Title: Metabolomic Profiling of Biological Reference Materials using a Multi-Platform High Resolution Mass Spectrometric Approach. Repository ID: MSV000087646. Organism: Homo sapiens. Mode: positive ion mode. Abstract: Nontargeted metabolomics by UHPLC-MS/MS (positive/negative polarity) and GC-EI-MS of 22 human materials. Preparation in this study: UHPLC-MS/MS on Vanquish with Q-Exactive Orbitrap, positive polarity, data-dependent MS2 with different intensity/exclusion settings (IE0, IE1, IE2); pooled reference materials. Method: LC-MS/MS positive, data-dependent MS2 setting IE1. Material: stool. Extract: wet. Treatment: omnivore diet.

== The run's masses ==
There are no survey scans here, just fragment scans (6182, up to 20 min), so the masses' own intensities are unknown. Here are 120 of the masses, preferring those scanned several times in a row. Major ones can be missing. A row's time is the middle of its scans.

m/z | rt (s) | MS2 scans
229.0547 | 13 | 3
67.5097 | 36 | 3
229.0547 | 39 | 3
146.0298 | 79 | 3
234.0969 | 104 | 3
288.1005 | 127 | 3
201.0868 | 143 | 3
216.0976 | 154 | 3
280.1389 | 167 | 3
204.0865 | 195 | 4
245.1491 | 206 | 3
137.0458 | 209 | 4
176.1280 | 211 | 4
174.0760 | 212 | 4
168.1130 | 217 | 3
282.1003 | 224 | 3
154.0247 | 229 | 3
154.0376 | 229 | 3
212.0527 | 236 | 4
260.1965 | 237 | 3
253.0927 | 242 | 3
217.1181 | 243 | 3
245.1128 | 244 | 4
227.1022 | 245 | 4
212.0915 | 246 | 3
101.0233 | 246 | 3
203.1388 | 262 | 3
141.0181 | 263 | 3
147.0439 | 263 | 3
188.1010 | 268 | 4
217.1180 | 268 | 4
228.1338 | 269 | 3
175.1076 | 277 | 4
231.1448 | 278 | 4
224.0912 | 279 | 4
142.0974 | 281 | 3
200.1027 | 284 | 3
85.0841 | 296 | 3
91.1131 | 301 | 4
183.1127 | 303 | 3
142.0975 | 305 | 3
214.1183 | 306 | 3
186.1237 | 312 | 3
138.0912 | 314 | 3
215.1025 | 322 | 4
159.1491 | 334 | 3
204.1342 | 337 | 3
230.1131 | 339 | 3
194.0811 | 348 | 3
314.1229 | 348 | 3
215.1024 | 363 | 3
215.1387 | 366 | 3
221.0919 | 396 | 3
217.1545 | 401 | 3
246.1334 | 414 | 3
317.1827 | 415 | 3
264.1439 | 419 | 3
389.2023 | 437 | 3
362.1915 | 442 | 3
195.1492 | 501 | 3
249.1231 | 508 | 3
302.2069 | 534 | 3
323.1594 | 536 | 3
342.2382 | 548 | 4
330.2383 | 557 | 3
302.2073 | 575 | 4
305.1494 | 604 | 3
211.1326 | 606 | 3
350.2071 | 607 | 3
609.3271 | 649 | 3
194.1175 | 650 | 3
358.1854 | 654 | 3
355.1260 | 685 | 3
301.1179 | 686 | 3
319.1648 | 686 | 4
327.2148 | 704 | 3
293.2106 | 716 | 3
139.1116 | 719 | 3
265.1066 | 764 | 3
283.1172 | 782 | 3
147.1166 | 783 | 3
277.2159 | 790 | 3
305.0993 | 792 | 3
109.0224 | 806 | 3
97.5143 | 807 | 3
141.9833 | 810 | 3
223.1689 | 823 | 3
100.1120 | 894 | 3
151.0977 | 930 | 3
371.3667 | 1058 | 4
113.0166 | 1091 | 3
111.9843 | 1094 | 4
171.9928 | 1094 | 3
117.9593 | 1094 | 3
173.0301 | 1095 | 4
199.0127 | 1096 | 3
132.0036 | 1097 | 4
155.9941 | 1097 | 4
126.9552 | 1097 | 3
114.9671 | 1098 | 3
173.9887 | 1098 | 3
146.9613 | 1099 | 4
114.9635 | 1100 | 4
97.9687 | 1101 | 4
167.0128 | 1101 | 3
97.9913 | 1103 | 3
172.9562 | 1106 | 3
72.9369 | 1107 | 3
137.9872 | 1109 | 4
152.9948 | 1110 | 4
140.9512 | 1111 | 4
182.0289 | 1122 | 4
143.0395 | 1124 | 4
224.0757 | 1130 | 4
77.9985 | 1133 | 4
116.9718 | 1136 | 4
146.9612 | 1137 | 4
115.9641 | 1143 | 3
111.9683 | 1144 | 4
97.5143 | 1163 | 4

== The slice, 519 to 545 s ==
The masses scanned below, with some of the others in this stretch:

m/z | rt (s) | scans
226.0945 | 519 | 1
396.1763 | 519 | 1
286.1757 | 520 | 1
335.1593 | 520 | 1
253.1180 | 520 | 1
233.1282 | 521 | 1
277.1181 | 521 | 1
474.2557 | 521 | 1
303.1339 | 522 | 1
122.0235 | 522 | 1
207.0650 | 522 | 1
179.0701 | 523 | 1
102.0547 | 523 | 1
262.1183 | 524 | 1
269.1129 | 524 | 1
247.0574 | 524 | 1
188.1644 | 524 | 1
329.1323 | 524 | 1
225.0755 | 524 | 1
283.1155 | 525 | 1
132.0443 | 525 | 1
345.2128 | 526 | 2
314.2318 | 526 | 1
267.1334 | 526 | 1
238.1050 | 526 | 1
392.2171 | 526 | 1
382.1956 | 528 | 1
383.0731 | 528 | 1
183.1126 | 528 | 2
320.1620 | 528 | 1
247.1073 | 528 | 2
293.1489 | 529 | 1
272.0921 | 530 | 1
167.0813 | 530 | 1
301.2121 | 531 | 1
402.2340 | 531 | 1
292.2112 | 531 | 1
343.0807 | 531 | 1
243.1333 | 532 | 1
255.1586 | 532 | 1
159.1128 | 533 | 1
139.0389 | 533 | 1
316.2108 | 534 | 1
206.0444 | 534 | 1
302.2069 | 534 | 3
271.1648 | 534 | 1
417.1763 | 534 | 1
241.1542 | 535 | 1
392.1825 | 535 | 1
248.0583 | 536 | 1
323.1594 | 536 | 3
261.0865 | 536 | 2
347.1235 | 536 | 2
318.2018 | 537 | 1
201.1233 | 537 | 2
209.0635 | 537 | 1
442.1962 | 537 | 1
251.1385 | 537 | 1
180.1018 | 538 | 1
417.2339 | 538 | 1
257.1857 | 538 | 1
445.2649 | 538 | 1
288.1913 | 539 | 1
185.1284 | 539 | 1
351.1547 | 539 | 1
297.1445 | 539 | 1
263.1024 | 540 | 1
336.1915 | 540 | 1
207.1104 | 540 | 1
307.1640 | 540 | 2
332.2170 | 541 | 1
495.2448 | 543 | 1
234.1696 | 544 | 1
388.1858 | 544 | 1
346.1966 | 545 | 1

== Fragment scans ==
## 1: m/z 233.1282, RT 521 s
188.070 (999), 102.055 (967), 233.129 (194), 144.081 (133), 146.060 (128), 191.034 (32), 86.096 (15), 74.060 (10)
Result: Ion C13H17N2O2+, likely [M+H]+ of C13H16N2O2; structure open.
Ranked candidates for C13H16N2O2 [M+H]+: 2-(dimethylamino)-3-(1H-indol-3-yl)propanoic acid, CN(C)C(Cc1c[nH]c2ccccc12)C(=O)O: 13% | something else: 87%
Peaks: 102.055 = C4H8NO2+ loss of C9H9N | 144.081 = C10H10N+ loss of C3H7NO2 | 146.060 = C9H8NO+ loss of C4H9NO | 188.070 = C11H10NO2+ loss of C2H7N | 233.129 = precursor

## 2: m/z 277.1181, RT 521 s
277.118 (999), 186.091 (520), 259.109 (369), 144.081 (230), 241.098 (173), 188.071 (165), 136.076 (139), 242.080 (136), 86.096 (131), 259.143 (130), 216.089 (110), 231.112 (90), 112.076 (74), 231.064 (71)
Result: Ion C14H17N2O4+, likely [M+H]+ of C14H16N2O4; structure open.
Peaks: 86.096 = C5H12N+ loss of C9H5NO4 | 112.076 = C6H10NO+ loss of C8H7NO3 | 136.076 = C8H10NO+ loss of C6H7NO3 | 144.081 = C10H10N+ loss of C4H7NO4 | 186.091 = C12H12NO+ loss of C2H5NO3 | 188.071 = C11H10NO2+ loss of C3H7NO2 | 216.089 = C12H12N2O2+• | 231.112 = C13H15N2O2+ loss of CH2O2 | 241.098 = C14H13N2O2+ loss of 2 H2O | 242.080 = C14H12NO3+ loss of H2O + NH3 | 277.118 = precursor

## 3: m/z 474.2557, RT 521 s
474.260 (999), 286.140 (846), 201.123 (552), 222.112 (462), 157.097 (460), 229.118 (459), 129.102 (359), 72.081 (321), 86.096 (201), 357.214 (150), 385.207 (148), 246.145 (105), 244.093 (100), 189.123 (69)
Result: Low-mass fragments fit 157.097 C7H13N2O2+, 129.102 C6H13N2O+, 86.096 C5H12N+, 72.081 C4H10N+. Formula candidates: C20H36N5O8+, score 0.33.

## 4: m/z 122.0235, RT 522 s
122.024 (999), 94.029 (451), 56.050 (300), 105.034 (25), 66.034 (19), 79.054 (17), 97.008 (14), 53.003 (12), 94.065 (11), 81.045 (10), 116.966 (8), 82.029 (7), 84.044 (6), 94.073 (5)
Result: The ion is C6H4NO2+.
Peaks: 66.034 = C4H4N+ loss of C2O2 | 94.029 = C5H4NO+ loss of CO | 122.024 = precursor

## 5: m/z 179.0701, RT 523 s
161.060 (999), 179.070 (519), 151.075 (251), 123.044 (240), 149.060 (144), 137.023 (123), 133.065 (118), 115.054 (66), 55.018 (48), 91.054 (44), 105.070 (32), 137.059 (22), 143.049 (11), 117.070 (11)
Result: The ion is C10H11O3+.
Peaks: 55.018 = C3H3O+ loss of C7H8O2 | 91.054 = C7H7+ loss of C3H4O3 | 115.054 = C9H7+ loss of CH2O2 + H2O | 123.044 = C7H7O2+ loss of C3H4O | 133.065 = C9H9O+ loss of CH2O2 | 137.023 = C7H5O3+ loss of C3H6 | 149.060 = C9H9O2+ loss of CH2O | 151.075 = C9H11O2+ loss of CO | 161.060 = C10H9O2+ loss of H2O | 179.070 = precursor

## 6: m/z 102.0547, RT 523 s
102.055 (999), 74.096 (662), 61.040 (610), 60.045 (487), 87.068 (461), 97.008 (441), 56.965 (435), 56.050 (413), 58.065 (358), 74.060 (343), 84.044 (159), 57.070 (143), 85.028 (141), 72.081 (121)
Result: The ion is C4H8NO2+.

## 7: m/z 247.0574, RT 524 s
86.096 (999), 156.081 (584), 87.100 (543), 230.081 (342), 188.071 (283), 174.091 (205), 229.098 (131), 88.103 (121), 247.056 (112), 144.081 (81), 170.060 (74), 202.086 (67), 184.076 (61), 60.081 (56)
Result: Low-mass fragments fit 86.096 C5H12N+, 60.081 C3H10N+.

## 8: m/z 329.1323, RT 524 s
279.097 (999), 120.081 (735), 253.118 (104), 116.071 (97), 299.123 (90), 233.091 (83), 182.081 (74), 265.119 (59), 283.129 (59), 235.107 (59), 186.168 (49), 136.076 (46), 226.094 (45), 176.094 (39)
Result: Ion C14H21N2O7+, likely [M+H]+ of C14H20N2O7; structure open. Likely class: Carboxylic acids and derivatives.
Ranked candidates for C14H20N2O7 [M+H]+: COC1=C(NC(C(=O)O)C(C)O)C=C(CO)CC1=NCC(=O)O (in silico): 10% | CC=C(NC1=C(OC)C(=NCC(=O)O)CC(O)(CO)C1)C(=O)O: 8% | something else: 82%
Peaks: 116.071 = C5H10NO2+ | 120.081 = C8H10N+ | 136.076 = C8H10NO+ loss of C6H11NO6 | 182.081 = C9H12NO3+ loss of C5H9NO4 | 233.091 = C12H13N2O3+ | 235.107 = C12H15N2O3+ loss of C2H6O4 | 253.118 = C12H17N2O4+ loss of C2H4O3 | 265.119 = C13H17N2O4+ loss of CH2O2 + H2O | 279.097 = C13H15N2O5+ | 283.129 = C13H19N2O5+ loss of CH2O2 | 299.123 = C13H19N2O6+ loss of CH2O

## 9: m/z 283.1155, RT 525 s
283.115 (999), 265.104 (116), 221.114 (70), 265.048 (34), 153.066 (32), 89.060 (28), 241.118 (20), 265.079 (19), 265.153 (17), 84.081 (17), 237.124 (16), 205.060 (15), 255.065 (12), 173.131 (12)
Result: Low-mass fragments fit 153.066 C7H9N2O2+, 89.060 C4H9O2+, 84.081 C5H10N+. Formula candidates: C10H15N6O4+, score 0.33.

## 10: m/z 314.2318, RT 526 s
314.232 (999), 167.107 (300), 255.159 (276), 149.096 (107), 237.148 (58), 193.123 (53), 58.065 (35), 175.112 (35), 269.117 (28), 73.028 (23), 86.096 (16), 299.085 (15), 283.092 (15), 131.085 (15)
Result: Ion C17H32NO4+, likely [M]+ of C17H32NO4; structure open.
Peaks: 58.065 = C3H8N+ | 73.028 = C3H5O2+ | 86.096 = C5H12N+ | 131.085 = C10H11+ | 149.096 = C10H13O+ | 167.107 = C10H15O2+ loss of C7H17NO2 | 237.148 = C14H21O3+ | 255.159 = C14H23O4+ loss of C3H9N | 314.232 = precursor

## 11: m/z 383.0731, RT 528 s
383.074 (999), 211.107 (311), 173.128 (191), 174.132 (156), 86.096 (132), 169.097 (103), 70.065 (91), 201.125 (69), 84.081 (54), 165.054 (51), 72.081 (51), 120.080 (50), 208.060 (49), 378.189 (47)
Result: Low-mass fragments fit 173.128 C8H17N2O2+, 169.097 C8H13N2O2+, 86.096 C5H12N+, 84.081 C5H10N+, 72.081 C4H10N+, 70.065 C4H8N+.

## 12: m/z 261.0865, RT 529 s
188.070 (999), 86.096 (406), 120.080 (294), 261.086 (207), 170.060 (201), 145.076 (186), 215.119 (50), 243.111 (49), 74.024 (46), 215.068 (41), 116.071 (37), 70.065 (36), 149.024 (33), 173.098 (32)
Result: [M+H]+ of C13H12N2O4; best candidate, uncertain: O=C(O)C1Cc2c([nH]c3ccccc23)C(C(=O)O)N1.
Ranked candidates for C13H12N2O4 [M+H]+: O=C(O)C1Cc2c([nH]c3ccccc23)C(C(=O)O)N1: 68% | something else: 32%
Peaks: 74.024 = C2H4NO2+ loss of C11H9NO2 | 120.080 = C8H10N+ loss of C5H3NO4 | 145.076 = C9H9N2+ loss of C4H4O4 | 170.060 = C11H8NO+ loss of C2H5NO3 | 188.070 = C11H10NO2+ loss of C2H3NO2 | 261.086 = precursor

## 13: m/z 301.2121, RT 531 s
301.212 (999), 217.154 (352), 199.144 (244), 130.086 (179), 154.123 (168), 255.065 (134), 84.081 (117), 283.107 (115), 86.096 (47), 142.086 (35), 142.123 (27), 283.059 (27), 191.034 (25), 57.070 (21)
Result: Ion C15H29N2O4+, likely [M+H]+ of C15H28N2O4; structure open.
Ranked candidates for C15H28N2O4 [M+H]+: 2-(butanoylamino)-6-(pentanoylamino)hexanoic acid, CCCCC(=O)NCCCCC(NC(=O)CCC)C(=O)O: 12% | something else: 88%
Peaks: 57.070 = C4H9+ | 84.081 = C5H10N+ | 86.096 = C5H12N+ | 130.086 = C6H12NO2+ loss of C9H17NO2 | 142.086 = C7H12NO2+ loss of C8H17NO2 | 142.123 = C8H16NO+ loss of C7H13NO3 | 154.123 = C9H16NO+ loss of C6H13NO3 | 199.144 = C10H19N2O2+ loss of C5H10O2 | 217.154 = C10H21N2O3+ loss of C5H8O | 301.212 = precursor

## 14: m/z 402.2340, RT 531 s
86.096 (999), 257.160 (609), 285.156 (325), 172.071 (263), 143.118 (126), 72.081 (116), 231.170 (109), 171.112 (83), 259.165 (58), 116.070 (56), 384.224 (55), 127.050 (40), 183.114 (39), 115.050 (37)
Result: Ion C17H32N5O6+, likely [M+H]+ of C17H31N5O6; structure open.
Ranked candidates for C17H31N5O6 [M+H]+: CCC(C)C(NC(=O)CNC(=O)CNC(=O)CN)C(=O)NC(C(=O)O)C(C)C (in silico): 8% | CC(C)CC(NC(=O)CNC(=O)CNC(=O)CN)C(=O)NC(C(=O)O)C(C)C (in silico): 6% | something else: 86%
Peaks: 72.081 = C4H10N+ | 86.096 = C5H12N+ | 116.070 = C5H10NO2+ | 127.050 = C5H7N2O2+ | 143.118 = C7H15N2O+ | 171.112 = C8H15N2O2+ | 172.071 = C6H10N3O3+ | 231.170 = C11H23N2O3+ loss of C6H9N3O3 | 257.160 = C11H21N4O3+ loss of C6H11NO3 | 285.156 = C12H21N4O4+ loss of C5H11NO2 | 384.224 = C17H30N5O5+ loss of H2O

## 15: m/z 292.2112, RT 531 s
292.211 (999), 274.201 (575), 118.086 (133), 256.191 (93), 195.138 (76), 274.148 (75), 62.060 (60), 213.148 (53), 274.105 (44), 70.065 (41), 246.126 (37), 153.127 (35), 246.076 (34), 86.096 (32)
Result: Ion C14H30NO5+, likely [M+H]+ of C14H29NO5; structure open.
Peaks: 62.060 = C2H8NO+ | 70.065 = C4H8N+ | 86.096 = C5H12N+ | 118.086 = C5H12NO2+ loss of C9H18O3 | 153.127 = C10H17O+ | 195.138 = C12H19O2+ | 213.148 = C12H21O3+ | 256.191 = C14H26NO3+ loss of 2 H2O | 274.201 = C14H28NO4+ loss of H2O | 292.211 = precursor

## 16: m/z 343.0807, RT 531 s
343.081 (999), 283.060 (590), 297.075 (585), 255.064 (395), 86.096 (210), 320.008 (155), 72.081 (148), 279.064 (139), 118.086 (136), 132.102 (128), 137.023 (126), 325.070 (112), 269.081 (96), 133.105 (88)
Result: Losses from the precursor: H2O to 325.070, CH2O2 to 297.075, C2H4O2 to 283.060, CH2O2 + H2O to 279.064. Low-mass fragments fit 132.102 C6H14NO2+, 118.086 C5H12NO2+, 86.096 C5H12N+, 72.081 C4H10N+.

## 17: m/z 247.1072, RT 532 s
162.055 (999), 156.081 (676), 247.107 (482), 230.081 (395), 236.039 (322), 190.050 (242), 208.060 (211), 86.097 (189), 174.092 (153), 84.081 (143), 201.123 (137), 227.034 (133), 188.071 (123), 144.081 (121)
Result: Ion C13H15N2O3+, likely [M+H]+ of C13H14N2O3; structure open.
Ranked candidates for C13H14N2O3 [M+H]+: CC(=O)C(=O)NCCc1c[nH]c2ccc(O)cc12 (in silico): 7% | N-Acetyltryptophan, CC(=O)NC(Cc1c[nH]c2ccccc12)C(=O)O: 6% | something else: 87%
Peaks: 84.081 = C5H10N+ loss of C8H5NO3 | 144.081 = C10H10N+ loss of C3H5NO3 | 156.081 = C11H10N+ loss of C2H5NO3 | 162.055 = C9H8NO2+ loss of C4H7NO | 174.092 = C11H12NO+ loss of C2H3NO2 | 188.071 = C11H10NO2+ loss of C2H5NO | 190.050 = C10H8NO3+ loss of C3H7N | 230.081 = C13H12NO3+ loss of NH3 | 247.107 = precursor

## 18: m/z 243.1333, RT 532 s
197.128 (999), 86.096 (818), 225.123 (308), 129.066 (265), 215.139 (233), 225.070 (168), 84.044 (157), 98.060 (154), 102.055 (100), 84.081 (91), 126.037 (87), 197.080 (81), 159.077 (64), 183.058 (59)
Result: The ion is C11H19N2O4+. Possibly formed in the source.
Peaks: 84.044 = C4H6NO+ loss of C7H13NO3 | 84.081 = C5H10N+ loss of C6H9NO4 | 86.096 = C5H12N+ loss of C6H7NO4 | 98.060 = C5H8NO+ loss of C6H11NO3 | 102.055 = C4H8NO2+ loss of C7H11NO2 | 129.066 = C5H9N2O2+ loss of C6H10O2 | 159.077 = C6H11N2O3+ loss of C5H8O | 197.080 = C10H13O4+ loss of CH6N2 | 197.128 = C10H17N2O2+ loss of CH2O2 | 215.139 = C10H19N2O3+ loss of CO | 225.123 = C11H17N2O3+ loss of H2O

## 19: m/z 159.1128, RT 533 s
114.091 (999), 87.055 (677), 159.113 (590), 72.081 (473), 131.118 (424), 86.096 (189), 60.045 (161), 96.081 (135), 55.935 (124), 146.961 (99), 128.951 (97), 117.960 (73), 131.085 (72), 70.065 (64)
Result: The ion is C7H15N2O2+.
Peaks: 60.045 = C2H6NO+ loss of C5H9NO | 70.065 = C4H8N+ loss of C3H7NO2 | 72.081 = C4H10N+ loss of C3H5NO2 | 86.096 = C5H12N+ loss of C2H3NO2 | 87.055 = C3H7N2O+ loss of C4H8O | 96.081 = C6H10N+ loss of CH5NO2 | 114.091 = C6H12NO+ loss of CH3NO | 131.118 = C6H15N2O+ loss of CO | 159.113 = precursor

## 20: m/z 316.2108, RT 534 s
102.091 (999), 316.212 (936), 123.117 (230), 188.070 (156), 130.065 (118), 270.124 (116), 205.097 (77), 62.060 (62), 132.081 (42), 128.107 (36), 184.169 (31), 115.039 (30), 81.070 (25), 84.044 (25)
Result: Ion C16H30NO5+, likely [M+H]+ of C16H29NO5; structure open.
Ranked candidates for C16H29NO5 [M+H]+: COC(=O)CCC(=O)OCCN1C(C)(C)CC(O)CC1(C)C: 10% | CC1(C)CC(OC(=O)CCCC(=O)O)CC(C)(C)N1CCO (in silico): 4% | COC(=O)CCC(=O)OC1CC(C)(C)N(CCO)C(C)(C)C1 (in silico): 4% | something else: 82%
Peaks: 62.060 = C2H8NO+ | 102.091 = C5H12NO+ | 123.117 = C9H15+ loss of C7H15NO5 | 130.065 = C9H8N+ | 132.081 = C9H10N+ | 316.212 = precursor

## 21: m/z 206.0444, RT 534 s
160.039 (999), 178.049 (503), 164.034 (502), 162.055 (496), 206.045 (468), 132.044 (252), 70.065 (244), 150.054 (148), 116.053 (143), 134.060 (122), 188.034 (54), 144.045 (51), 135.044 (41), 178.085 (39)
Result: Ion C10H8NO4+, likely [M+H]+ of C10H7NO4; structure open.
Peaks: 132.044 = C8H6NO+ loss of C2H2O3 | 134.060 = C8H8NO+ loss of C2O3 | 135.044 = C8H7O2+ loss of C2HNO2 | 144.045 = C9H6NO+ loss of CH2O3 | 150.054 = C8H8NO2+ loss of C2O2 | 160.039 = C9H6NO2+ loss of CH2O2 | 162.055 = C9H8NO2+ loss of CO2 | 164.034 = C8H6NO3+ loss of C2H2O | 178.049 = C9H8NO3+ loss of CO | 188.034 = C10H6NO3+ loss of H2O | 206.045 = precursor

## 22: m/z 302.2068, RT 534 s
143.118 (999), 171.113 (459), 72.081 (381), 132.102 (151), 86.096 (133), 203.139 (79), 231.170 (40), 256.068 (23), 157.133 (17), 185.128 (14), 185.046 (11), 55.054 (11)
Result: Ion C14H28N3O4+, likely [M+H]+ of C14H27N3O4; structure open.
Ranked candidates for C14H27N3O4 [M+H]+: Ala-Val-Ile, CCC(C)C(NC(=O)C(NC(=O)C(C)N)C(C)C)C(=O)O: 18% | Ala-Val-Leu, CC(C)CC(NC(=O)C(NC(=O)C(C)N)C(C)C)C(=O)O: 12% | something else: 70%
Peaks: 72.081 = C4H10N+ | 86.096 = C5H12N+ | 132.102 = C6H14NO2+ loss of C8H14N2O2 | 143.118 = C7H15N2O+ loss of C7H13NO3 | 171.113 = C8H15N2O2+ loss of C6H13NO2 | 203.139 = C9H19N2O3+ loss of C5H9NO

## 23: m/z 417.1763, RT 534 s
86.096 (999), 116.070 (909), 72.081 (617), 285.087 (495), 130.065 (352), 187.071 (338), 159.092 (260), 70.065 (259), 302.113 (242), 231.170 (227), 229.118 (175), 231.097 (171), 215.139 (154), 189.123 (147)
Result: [M+H]+ of C20H24N4O6; probably NC(Cc1c[nH]c2ccccc12)C(=O)NC(CC(=O)O)C(=O)N1CCCC1C(=O)O or a near isomer.
Peaks: 70.065 = C4H8N+ | 72.081 = C4H10N+ | 86.096 = C5H12N+ | 116.070 = C5H10NO2+ | 130.065 = C9H8N+ | 159.092 = C10H11N2+ | 187.071 = C7H11N2O4+ | 189.123 = C8H17N2O3+ | 215.139 = C10H19N2O3+ | 229.118 = C10H17N2O4+ loss of C10H8N2O2 | 231.097 = C9H15N2O5+ loss of C11H10N2O | 285.087 = C15H13N2O4+ loss of C5H12N2O2 | 302.113 = C15H16N3O4+ loss of C5H9NO2

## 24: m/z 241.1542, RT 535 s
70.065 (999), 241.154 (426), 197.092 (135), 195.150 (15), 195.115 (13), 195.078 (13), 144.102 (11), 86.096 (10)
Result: Ion C12H21N2O3+, likely [M+H]+ of C12H20N2O3; structure open.
Ranked candidates for C12H20N2O3 [M+H]+: O=C(NC1(C(=O)O)CCCCC1)C1CCCN1: 41% | something else: 59%
Peaks: 70.065 = C4H8N+ loss of C8H13NO3 | 197.092 = C9H13N2O3+ loss of C3H8 | 241.154 = precursor

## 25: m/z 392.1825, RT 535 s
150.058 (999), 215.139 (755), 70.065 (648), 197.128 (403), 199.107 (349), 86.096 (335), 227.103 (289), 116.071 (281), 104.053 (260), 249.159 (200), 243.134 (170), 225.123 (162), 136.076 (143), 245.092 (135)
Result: Tentatively Glu-Leu-Met, CSCCC(NC(=O)C(CC(C)C)NC(=O)C(N)CCC(=O)O)C(=O)O or a related isomer (C16H29N3O6S, [M+H]+). Likely class: Polypeptides.
Ranked candidates for C16H29N3O6S [M+H]+: Glu-Leu-Met, CSCCC(NC(=O)C(CC(C)C)NC(=O)C(N)CCC(=O)O)C(=O)O: 41% | something else: 59%
Peaks: 70.065 = C4H8N+ | 86.096 = C5H12N+ | 104.053 = C4H10NS+ | 116.071 = C5H10NO2+ | 136.076 = C8H10NO+ | 150.058 = C5H12NO2S+ | 197.128 = C10H17N2O2+ loss of C6H13NO4S | 199.107 = C9H15N2O3+ loss of C7H15NO3S | 215.139 = C10H19N2O3+ loss of C6H11NO3S | 225.123 = C11H17N2O3+ loss of C5H13NO3S | 227.103 = C10H15N2O4+ loss of C6H15NO2S | 243.134 = C11H19N2O4+ loss of C5H11NO2S | 245.092 = C13H13N2O3+

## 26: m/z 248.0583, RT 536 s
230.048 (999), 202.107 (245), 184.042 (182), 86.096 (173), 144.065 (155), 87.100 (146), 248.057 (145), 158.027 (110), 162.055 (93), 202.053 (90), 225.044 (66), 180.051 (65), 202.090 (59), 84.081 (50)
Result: Ion formula probably C9H14NO5S+.
Peaks: 84.081 = C5H10N+ loss of C4H4O5S | 86.096 = C5H12N+ loss of C4H2O5S | 144.065 = C6H10NO3+ loss of C3H4O2S | 158.027 = C6H8NO2S+ loss of C3H6O3 | 162.055 = C9H8NO2+ | 184.042 = C8H10NO2S+ loss of CH2O2 + H2O | 202.053 = C8H12NO3S+ loss of CH2O2 | 230.048 = C9H12NO4S+ loss of H2O | 248.057 = precursor

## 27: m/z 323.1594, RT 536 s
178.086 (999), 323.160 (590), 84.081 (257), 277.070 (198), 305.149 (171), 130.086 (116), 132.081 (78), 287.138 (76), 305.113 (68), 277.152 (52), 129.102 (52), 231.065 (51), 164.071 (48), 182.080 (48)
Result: Ion C16H23N2O5+, likely [M+H]+ of C16H22N2O5; structure open. Likely class: Carboxylic acids and derivatives.
Peaks: 84.081 = C5H10N+ | 129.102 = C6H13N2O+ loss of C10H10O4 | 130.086 = C6H12NO2+ loss of C10H11NO3 | 132.081 = C9H10N+ loss of C7H13NO5 | 164.071 = C9H10NO2+ loss of C7H13NO3 | 178.086 = C10H12NO2+ loss of C6H11NO3 | 182.080 = C9H12NO3+ loss of C7H11NO2 | 231.065 = C13H11O4+ | 305.149 = C16H21N2O4+ loss of H2O | 323.160 = precursor

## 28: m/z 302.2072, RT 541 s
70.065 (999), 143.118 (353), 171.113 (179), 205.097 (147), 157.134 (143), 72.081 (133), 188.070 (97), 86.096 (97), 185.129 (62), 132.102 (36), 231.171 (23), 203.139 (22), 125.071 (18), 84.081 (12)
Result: Ion C14H28N3O4+, likely [M+H]+ of C14H27N3O4; structure open.
Peaks: 70.065 = C4H8N+ | 72.081 = C4H10N+ | 86.096 = C5H12N+ | 143.118 = C7H15N2O+ loss of C7H13NO3 | 157.134 = C8H17N2O+ loss of C6H11NO3 | 171.113 = C8H15N2O2+ loss of C6H13NO2 | 185.129 = C9H17N2O2+ loss of C5H11NO2

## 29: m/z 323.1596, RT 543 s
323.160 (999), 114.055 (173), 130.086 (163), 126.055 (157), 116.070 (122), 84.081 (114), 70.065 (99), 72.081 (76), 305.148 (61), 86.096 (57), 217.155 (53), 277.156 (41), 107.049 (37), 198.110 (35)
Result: The ion is C16H23N2O5+.
Peaks: 70.065 = C4H8N+ | 72.081 = C4H10N+ | 84.081 = C5H10N+ | 86.096 = C5H12N+ | 107.049 = C7H7O+ | 114.055 = C5H8NO2+ | 116.070 = C5H10NO2+ | 126.055 = C6H8NO2+ loss of C10H15NO3 | 130.086 = C6H12NO2+ loss of C10H11NO3 | 323.160 = precursor

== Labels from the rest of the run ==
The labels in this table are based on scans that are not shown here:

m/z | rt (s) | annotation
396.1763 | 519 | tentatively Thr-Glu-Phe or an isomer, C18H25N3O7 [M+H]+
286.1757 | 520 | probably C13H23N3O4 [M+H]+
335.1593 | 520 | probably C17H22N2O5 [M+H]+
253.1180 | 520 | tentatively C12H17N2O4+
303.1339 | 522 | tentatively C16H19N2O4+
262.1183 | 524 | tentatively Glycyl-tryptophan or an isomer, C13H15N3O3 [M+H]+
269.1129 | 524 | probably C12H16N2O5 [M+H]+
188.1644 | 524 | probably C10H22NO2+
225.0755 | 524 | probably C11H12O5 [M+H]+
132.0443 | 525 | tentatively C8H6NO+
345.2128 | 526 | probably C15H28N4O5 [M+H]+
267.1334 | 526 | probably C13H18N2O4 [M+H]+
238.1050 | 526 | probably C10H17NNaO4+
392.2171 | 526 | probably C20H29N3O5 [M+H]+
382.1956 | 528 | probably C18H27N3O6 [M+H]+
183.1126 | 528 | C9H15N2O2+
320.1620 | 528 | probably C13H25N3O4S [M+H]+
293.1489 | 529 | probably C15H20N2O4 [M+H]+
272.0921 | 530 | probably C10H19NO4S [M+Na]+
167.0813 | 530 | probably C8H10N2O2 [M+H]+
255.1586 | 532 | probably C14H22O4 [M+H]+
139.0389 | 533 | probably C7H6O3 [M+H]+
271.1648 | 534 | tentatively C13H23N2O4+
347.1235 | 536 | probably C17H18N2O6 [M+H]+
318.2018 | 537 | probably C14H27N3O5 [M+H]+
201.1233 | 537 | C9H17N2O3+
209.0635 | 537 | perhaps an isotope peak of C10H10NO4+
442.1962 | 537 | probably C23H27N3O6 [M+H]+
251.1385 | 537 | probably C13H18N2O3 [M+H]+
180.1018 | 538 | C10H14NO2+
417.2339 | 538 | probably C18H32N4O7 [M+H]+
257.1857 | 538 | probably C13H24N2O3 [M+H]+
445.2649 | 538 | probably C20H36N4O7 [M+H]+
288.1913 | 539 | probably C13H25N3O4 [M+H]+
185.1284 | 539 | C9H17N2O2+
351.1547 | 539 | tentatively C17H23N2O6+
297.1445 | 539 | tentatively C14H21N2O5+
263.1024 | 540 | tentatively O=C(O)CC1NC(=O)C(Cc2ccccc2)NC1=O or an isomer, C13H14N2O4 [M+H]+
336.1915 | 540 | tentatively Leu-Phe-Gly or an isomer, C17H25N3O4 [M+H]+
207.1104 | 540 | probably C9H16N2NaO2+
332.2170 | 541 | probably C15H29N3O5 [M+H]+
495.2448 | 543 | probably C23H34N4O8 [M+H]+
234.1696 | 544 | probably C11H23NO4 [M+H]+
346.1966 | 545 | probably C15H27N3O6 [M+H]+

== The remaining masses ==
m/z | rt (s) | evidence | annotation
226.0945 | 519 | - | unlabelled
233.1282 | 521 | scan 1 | probably C13H16N2O2 [M+H]+
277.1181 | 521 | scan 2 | probably C14H16N2O4 [M+H]+
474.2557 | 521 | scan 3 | unlabelled
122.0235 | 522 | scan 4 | C6H4NO2+
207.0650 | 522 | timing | probably [M+H-H2O]+ of the molecule that gives 225.0755 (C11H12O5)
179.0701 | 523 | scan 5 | C10H11O3+
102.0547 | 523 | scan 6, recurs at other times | probably C4H8NO2+ (perhaps background, or a peak's tail)
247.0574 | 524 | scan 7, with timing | probably [M+Na]+ of the molecule that gives 225.0755 (C11H12O5)
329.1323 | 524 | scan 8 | probably C14H20N2O7 [M+H]+
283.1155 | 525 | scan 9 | unlabelled
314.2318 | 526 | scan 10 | probably C17H32NO4 [M]+
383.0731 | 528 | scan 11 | unlabelled
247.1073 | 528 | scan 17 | probably C13H14N2O3 [M+H]+
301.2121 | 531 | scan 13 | probably C15H28N2O4 [M+H]+
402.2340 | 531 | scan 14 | probably C17H31N5O6 [M+H]+
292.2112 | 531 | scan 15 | probably C14H29NO5 [M+H]+
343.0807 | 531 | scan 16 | unlabelled
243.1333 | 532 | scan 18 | C11H19N2O4+
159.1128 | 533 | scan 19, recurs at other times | C7H15N2O2+ (perhaps background, or a peak's tail)
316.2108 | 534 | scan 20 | probably C16H29NO5 [M+H]+
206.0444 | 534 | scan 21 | probably C10H7NO4 [M+H]+
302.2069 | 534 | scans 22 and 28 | probably C14H27N3O4 [M+H]+
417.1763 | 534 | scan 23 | likely NC(Cc1c[nH]c2ccccc12)C(=O)NC(CC(=O)O)C(=O)N1CCCC1C(=O)O or an isomer, C20H24N4O6 [M+H]+
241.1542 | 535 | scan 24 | probably C12H20N2O3 [M+H]+
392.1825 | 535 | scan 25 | tentatively Glu-Leu-Met or an isomer, C16H29N3O6S [M+H]+
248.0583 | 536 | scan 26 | tentatively C9H14NO5S+
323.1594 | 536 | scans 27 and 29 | probably C16H22N2O5 [M+H]+
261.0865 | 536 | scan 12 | tentatively O=C(O)C1Cc2c([nH]c3ccccc23)C(C(=O)O)N1, C13H12N2O4 [M+H]+
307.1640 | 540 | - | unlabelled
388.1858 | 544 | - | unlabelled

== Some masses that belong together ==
- At 524 s, 3 masses probably come from one molecule, C11H12O5: 225.0755 [M+H]+, 247.0574 [M+Na]+ and 207.0650 [M+H-H2O]+.